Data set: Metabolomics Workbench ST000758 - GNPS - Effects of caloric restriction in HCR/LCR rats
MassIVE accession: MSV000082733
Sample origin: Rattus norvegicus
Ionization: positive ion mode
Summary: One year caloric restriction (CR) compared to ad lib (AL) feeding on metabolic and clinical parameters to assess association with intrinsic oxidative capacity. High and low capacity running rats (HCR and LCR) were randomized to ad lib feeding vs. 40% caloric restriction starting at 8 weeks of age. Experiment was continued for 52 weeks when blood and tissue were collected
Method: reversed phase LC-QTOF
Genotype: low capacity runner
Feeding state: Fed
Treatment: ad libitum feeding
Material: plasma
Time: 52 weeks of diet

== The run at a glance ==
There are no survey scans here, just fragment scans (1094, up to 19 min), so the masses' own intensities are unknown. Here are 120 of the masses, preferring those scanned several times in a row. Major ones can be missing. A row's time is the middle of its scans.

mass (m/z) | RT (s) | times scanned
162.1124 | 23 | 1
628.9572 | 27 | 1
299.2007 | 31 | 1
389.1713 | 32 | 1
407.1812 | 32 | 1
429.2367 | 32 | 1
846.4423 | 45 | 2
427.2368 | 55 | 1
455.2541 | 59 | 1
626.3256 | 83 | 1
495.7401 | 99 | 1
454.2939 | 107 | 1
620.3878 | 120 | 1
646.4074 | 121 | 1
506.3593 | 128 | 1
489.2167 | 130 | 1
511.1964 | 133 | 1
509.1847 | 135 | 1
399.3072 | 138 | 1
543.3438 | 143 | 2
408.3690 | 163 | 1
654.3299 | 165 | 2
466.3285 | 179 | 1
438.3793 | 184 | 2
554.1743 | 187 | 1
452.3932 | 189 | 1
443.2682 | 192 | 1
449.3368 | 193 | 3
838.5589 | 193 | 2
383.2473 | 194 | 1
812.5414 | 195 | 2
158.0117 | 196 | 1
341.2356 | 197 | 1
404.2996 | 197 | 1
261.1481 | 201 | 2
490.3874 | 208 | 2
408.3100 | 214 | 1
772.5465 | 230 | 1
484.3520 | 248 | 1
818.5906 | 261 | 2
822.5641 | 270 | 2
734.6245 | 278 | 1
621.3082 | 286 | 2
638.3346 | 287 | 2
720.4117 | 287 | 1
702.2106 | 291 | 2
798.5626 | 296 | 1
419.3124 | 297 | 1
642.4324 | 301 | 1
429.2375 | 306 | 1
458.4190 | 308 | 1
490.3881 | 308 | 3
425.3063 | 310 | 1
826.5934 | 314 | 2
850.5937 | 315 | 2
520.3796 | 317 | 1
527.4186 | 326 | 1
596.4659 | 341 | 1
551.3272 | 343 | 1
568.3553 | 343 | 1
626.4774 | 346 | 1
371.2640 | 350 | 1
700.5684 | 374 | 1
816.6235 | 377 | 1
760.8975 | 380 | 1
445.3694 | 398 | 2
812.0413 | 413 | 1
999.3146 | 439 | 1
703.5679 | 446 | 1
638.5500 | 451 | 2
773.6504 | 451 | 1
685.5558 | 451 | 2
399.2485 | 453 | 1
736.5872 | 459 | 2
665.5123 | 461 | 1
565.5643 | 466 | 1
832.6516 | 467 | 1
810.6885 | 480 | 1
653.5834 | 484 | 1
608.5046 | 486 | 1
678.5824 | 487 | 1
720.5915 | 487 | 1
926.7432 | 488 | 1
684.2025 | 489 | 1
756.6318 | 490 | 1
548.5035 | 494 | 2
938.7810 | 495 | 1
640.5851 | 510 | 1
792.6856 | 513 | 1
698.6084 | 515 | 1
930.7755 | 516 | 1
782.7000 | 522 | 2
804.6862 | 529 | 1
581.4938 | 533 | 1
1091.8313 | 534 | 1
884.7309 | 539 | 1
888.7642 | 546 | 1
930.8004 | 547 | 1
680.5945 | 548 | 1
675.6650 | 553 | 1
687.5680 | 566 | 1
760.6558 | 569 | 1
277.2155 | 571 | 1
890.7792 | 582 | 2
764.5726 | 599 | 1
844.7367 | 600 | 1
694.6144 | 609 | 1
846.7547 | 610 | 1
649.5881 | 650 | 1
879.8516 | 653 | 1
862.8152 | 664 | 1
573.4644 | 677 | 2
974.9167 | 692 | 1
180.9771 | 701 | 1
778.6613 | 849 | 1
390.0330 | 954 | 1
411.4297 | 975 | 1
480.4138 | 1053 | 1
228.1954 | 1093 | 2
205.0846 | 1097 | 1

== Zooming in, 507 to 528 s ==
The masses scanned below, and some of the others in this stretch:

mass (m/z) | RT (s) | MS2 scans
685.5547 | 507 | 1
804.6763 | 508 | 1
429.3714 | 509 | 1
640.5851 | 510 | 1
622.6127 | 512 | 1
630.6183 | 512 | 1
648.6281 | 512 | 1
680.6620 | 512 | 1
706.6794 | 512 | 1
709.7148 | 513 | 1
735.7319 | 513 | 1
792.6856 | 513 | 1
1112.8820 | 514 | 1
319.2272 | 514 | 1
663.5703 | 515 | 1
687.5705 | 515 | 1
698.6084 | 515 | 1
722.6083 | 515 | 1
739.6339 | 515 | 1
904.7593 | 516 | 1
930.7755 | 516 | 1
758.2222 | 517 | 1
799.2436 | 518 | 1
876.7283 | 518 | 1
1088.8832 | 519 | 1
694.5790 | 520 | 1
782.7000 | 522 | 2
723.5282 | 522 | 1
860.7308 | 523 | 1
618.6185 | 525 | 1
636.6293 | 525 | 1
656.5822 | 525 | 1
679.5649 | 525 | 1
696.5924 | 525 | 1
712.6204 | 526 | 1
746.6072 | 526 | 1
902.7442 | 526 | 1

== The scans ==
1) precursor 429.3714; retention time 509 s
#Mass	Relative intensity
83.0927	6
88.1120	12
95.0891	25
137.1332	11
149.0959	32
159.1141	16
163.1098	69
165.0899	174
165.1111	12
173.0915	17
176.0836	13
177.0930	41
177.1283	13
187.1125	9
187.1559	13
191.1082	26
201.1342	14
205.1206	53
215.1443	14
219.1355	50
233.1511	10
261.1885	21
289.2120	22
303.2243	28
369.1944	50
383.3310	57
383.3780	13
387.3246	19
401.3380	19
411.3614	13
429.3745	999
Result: Tentative composition C29H49O2+. A better scan would help confirm this.

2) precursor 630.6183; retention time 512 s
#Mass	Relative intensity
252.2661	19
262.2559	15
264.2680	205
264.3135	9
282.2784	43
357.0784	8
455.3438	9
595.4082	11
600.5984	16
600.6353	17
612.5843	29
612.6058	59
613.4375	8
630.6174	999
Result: Composition C42H80NO2+; not identified further. Confidence 1.00. Likely class: Sphingolipids.
Fragment ions: 630.6174 C42H80NO2+ precursor; 612.6058 C42H78NO+ (H2O lost); 612.5843 C42H76O2+•; 282.2784 C18H36NO+; 264.2680 C18H34N+

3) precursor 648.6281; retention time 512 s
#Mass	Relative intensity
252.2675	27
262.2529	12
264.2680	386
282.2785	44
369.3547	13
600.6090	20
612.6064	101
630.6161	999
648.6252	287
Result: Lipid: Cer 18:1;O2/24:1 (C42H81NO3, [M+H]+). Double-bond positions are not determined.
Fragment ions: 648.6252 C42H82NO3+ precursor; 630.6161 C42H80NO2+ (H2O lost); 612.6064 C42H78NO+ (2 H2O lost); 282.2785 C18H36NO+; 264.2680 C18H34N+

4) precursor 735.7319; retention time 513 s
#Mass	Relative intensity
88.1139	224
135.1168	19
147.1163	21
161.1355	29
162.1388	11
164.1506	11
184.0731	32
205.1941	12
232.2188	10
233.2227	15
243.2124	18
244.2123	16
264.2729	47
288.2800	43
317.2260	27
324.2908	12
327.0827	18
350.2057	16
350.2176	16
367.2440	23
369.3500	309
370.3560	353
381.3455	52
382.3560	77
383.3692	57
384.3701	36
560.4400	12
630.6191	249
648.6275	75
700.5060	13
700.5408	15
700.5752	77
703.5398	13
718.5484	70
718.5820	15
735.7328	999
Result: Small ions: 147.1163 C11H15+, 135.1168 C10H15+. Formula: undetermined. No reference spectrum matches.

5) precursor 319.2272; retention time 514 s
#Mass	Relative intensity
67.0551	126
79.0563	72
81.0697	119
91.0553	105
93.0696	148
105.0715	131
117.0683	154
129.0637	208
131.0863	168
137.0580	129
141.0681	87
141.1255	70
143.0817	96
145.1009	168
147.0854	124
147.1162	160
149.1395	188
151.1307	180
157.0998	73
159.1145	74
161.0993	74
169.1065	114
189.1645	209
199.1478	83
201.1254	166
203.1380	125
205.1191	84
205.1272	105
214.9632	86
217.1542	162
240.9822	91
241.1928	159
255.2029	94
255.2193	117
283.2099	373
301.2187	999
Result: Mass differences fit H2O to 301.2187. Small ions: 149.1395 C5H17N4O+, 147.1162 C11H15+, 145.1009 C11H13+, 131.0863 C10H11+, 93.0696 C7H9+, 91.0553 C7H7+, 81.0697 C6H9+, 67.0551 C5H7+. Formula: undetermined. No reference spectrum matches.

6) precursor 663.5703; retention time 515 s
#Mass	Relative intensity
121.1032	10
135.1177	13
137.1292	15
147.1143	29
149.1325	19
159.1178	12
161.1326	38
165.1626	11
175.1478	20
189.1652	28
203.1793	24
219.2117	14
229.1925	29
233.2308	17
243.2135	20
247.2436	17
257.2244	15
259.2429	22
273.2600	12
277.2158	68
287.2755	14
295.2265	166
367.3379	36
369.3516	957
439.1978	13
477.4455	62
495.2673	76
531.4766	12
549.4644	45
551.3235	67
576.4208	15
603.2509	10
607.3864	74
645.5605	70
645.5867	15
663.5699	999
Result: Ion C45H75O3+, likely [M+H]+ of C45H74O3; structure open. Confidence 0.96. Likely class: Steroids and steroid derivatives.
Fragment ions: 663.5699 C45H75O3+ precursor; 645.5605 C45H73O2+ (H2O lost); 549.4644 C38H61O2+; 477.4455 C35H57+; 369.3516 C27H45+; 295.2265 C18H31O3+; 277.2158 C18H29O2+
Possible structures for C45H74O3 [M+H]+ (probability): CCCCCc1oc(CCCCCCC(=O)OC2CCC3(C)C(=CCC4C3CCC3(C)C(C(C)CCCC(C)C)CCC43)C2)c(C)c1C: 14%; not listed: 86%

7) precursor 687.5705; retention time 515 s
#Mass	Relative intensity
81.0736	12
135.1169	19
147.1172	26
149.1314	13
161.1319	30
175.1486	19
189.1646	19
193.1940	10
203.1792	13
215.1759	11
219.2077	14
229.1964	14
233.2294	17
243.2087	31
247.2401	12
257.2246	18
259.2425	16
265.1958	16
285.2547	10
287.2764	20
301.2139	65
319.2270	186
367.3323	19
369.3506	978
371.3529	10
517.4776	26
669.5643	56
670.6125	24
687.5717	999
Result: Tentative composition C47H75O3+. This ion alone may not settle the call. Confidence 0.83.
Fragment ions: 687.5717 C47H75O3+ precursor; 669.5643 C47H73O2+ (H2O lost); 369.3506 C27H45+; 319.2270 C20H31O3+

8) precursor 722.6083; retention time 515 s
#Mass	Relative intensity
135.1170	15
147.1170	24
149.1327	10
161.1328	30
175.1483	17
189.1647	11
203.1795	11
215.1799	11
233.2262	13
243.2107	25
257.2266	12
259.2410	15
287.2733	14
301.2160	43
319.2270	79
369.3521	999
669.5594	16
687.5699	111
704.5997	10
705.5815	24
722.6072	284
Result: Lipid CE 20:4;O2 (C47H76O4, [M+NH4]+); chains and positions are not fixed. Confidence 0.93.
Fragment ions: 722.6072 C47H80NO4+ precursor; 687.5699 C47H75O3+ (H2O + NH3 lost); 369.3521 C27H45+; 319.2270 C20H31O3+; 301.2160 C20H29O2+

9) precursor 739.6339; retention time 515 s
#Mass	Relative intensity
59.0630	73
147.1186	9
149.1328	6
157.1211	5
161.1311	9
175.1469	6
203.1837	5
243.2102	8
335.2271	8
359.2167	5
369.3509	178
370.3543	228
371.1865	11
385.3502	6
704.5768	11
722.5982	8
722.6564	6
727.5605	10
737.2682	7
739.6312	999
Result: Composition C47H83N2O4+; not identified further. This ion alone may not settle the call. Confidence 0.96.
Fragment ions: 739.6312 C47H83N2O4+ precursor; 369.3509 C27H45+

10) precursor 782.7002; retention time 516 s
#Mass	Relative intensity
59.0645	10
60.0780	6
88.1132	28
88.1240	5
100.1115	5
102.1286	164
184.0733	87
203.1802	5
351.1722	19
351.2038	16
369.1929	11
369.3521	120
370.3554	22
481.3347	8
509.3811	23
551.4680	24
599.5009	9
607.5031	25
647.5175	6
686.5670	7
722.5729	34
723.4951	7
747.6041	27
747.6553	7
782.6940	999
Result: Small ions: 102.1286 C6H16N+, 88.1132 C5H14N+. Formula: undetermined. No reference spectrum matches.

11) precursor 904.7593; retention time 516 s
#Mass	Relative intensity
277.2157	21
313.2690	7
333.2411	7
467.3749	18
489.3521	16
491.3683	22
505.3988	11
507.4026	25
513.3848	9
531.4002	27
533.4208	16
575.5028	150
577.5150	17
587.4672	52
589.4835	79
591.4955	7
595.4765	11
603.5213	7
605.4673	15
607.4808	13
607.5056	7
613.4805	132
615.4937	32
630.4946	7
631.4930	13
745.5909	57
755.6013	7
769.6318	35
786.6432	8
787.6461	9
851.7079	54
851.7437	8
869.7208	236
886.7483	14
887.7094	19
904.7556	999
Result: Composition C55H102NO8+; not identified further. Confidence 0.98. Likely class: Glycerolipids.
Fragment ions: 904.7556 C55H102NO8+ precursor; 886.7483 C55H100NO7+ (H2O lost); 869.7208 C55H97O7+ (H2O + NH3 lost); 745.5909 C45H79NO7+•; 631.4930 C39H67O6+; 589.4835 C37H65O5+; 587.4672 C37H63O5+; 575.5028 C37H67O4+; 533.4208 C33H57O5+; 507.4026 C31H55O5+; 491.3683 C37H47+; 489.3521 C37H45+; 467.3749 C28H51O5+; 277.2157 C18H29O2+

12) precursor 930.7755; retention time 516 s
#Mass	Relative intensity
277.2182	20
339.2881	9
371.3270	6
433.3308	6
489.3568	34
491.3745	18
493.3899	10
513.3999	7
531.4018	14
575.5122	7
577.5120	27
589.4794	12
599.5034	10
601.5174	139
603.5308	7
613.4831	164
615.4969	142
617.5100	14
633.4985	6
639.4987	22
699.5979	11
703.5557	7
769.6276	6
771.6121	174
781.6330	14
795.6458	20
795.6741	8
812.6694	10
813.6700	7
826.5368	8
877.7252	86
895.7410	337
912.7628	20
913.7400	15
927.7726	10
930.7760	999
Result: Ion C57H104NO8+, likely [M+NH4]+ of C57H100O8; structure open. Confidence 0.94. Likely class: Glycerolipids.
Fragment ions: 930.7760 C57H104NO8+ precursor; 912.7628 C57H102NO7+ (H2O lost); 895.7410 C57H99O7+ (H2O + NH3 lost); 877.7252 C57H97O6+ (2 H2O + NH3 lost); 771.6121 C48H83O7+; 615.4969 C39H67O5+; 613.4831 C39H65O5+; 601.5174 C39H69O4+; 531.4018 C33H55O5+; 491.3745 C30H51O5+; 489.3568 C30H49O5+; 277.2182 C18H29O2+

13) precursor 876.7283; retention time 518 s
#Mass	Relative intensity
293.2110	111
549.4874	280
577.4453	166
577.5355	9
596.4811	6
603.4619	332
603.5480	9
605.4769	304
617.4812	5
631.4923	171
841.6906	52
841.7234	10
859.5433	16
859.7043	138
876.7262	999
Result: Tentative composition C53H98NO8+.
Fragment ions: 876.7262 C53H98NO8+ precursor; 859.7043 C53H95O8+ (NH3 lost); 841.6906 C53H93O7+ (H2O + NH3 lost); 631.4923 C39H67O6+; 605.4769 C37H65O6+; 603.4619 C37H63O6+; 577.4453 C35H61O6+; 549.4874 C35H65O4+; 293.2110 C18H29O3+

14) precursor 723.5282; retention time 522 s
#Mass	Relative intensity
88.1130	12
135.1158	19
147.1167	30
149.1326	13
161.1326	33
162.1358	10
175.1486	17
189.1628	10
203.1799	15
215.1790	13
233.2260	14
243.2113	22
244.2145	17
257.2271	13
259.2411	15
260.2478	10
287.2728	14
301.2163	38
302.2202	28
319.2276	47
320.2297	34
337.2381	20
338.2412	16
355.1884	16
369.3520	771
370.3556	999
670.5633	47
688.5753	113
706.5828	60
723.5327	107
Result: Tentative composition C47H72NaO4+. This ion alone may not settle the call. Confidence 0.70.
Fragment ions: 723.5327 C47H72NaO4+ precursor; 319.2276 C20H31O3+

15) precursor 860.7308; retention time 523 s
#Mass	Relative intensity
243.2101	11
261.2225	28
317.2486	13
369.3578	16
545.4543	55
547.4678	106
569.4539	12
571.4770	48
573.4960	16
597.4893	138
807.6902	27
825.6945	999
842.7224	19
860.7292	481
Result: Ion C53H98NO7+, likely [M+NH4]+ of C53H94O7; structure open. Confidence 0.95. Likely class: Glycerolipids.
Fragment ions: 860.7292 C53H98NO7+ precursor; 825.6945 C53H93O6+ (H2O + NH3 lost); 545.4543 C35H61O4+

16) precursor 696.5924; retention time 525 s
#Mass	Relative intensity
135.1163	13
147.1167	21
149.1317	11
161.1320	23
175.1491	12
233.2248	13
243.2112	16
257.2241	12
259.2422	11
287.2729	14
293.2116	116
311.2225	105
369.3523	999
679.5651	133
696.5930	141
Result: Ion C45H78NO4+, likely [M+NH4]+ of C45H74O4; structure open. Confidence 0.99. Likely class: Steroids and steroid derivatives.
Fragment ions: 696.5930 C45H78NO4+ precursor; 679.5651 C45H75O4+ (NH3 lost); 369.3523 C27H45+; 311.2225 C18H31O4+; 293.2116 C18H29O3+

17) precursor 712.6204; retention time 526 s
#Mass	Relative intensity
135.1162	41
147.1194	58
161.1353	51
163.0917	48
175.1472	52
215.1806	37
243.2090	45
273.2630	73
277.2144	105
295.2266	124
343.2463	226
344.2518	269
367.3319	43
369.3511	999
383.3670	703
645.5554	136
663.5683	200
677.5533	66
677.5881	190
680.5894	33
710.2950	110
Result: Tentative composition C46H82NO4+. Confidence 0.65.
Fragment ions: 677.5881 C46H77O3+ (H2O + NH3 lost); 663.5683 C45H75O3+; 383.3670 C28H47+; 369.3511 C27H45+; 344.2518 C26H32+•; 295.2266 C18H31O3+; 135.1162 C10H15+
Possible structures for C46H78O4 [M+NH4]+ (probability): CCCCCCCCC=CCCCCCCCC(=O)OC(=O)OC1CCC2(C)C(=CCC3C2CCC2(C)C(C(C)CCCC(C)C)CCC32)C1: 26%; CCCCCC=CC=CC(CCCCCCCC(=O)OC1CCC2(C)C(=CCC3C2CCC2(C)C(C(C)CCC(C)C(C)C)CCC32)C1)OO (in silico): 4%; not listed: 70%

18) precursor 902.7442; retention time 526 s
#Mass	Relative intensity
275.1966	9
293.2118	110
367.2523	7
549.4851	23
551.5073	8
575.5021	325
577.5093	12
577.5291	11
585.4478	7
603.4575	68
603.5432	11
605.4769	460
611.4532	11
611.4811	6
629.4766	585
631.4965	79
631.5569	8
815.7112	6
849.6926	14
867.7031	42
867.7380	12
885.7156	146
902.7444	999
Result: Tentative composition C55H100NO8+.
Fragment ions: 902.7444 C55H100NO8+ precursor; 885.7156 C55H97O8+ (NH3 lost); 867.7031 C55H95O7+ (H2O + NH3 lost); 631.4965 C39H67O6+; 629.4766 C39H65O6+; 605.4769 C37H65O6+; 575.5021 C37H67O4+; 293.2118 C18H29O3+

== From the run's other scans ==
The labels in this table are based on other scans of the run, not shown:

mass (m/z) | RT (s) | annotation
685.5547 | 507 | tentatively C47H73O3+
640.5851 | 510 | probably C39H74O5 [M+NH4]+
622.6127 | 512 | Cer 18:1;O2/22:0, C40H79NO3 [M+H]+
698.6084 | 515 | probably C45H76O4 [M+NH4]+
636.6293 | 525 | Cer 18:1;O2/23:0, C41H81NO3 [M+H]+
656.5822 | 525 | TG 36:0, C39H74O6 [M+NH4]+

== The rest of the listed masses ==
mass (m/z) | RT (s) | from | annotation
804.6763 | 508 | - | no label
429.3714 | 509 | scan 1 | tentatively C29H49O2+
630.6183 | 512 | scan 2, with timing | probably [M+H-H2O]+ of the molecule that gives 648.6281 (Cer 18:1;O2/24:1)
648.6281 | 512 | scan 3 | Cer 18:1;O2/24:1, C42H81NO3 [M+H]+
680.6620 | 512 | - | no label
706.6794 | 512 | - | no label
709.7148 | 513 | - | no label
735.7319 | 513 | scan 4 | no label
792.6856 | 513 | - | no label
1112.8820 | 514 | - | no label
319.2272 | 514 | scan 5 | no label
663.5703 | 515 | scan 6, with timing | probably [M+H-H2O]+ of the molecule that gives 698.6084 (C45H76O4)
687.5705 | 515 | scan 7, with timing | probably [M+H-H2O]+ of the molecule that gives 722.6083 (CE 20:4;O2)
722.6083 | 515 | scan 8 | CE 20:4;O2, C47H76O4 [M+NH4]+
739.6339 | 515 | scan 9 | probably C47H83N2O4+
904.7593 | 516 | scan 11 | C55H102NO8+
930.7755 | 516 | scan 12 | probably C57H100O8 [M+NH4]+
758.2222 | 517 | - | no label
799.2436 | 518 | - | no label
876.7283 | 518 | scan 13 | tentatively C53H98NO8+
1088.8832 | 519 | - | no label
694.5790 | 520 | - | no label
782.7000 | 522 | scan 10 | no label
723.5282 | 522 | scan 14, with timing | tentatively C47H72NaO4+, though it may just be [M+2Na-H]+ of the molecule that gives 696.5924 (C45H74O4)
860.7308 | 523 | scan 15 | probably C53H94O7 [M+NH4]+
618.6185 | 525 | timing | probably [M+H-H2O]+ of the molecule that gives 636.6293 (Cer 18:1;O2/23:0)
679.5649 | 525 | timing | probably [M+H]+ of the molecule that gives 696.5924 (C45H74O4)
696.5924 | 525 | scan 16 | probably C45H74O4 [M+NH4]+
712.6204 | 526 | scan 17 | tentatively C46H82NO4+
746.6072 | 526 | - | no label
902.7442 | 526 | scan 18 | tentatively C55H100NO8+

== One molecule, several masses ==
- At 512 s, 2 masses probably come from one molecule, Cer 18:1;O2/24:1 (C42H81NO3): 648.6281 [M+H]+ and 630.6183 [M+H-H2O]+.
- At 515 s, 2 masses probably come from one molecule, C45H76O4: 698.6084 [M+NH4]+ and 663.5703 [M+H-H2O]+.
- At 515 s, 2 masses probably come from one molecule, CE 20:4;O2 (C47H76O4): 722.6083 [M+NH4]+ and 687.5705 [M+H-H2O]+.
- At 525 s, 2 masses probably come from one molecule, Cer 18:1;O2/23:0 (C41H81NO3): 636.6293 [M+H]+ and 618.6185 [M+H-H2O]+.
- At 525 s, 2 masses probably come from one molecule, C45H74O4: 696.5924 [M+NH4]+ and 679.5649 [M+H]+.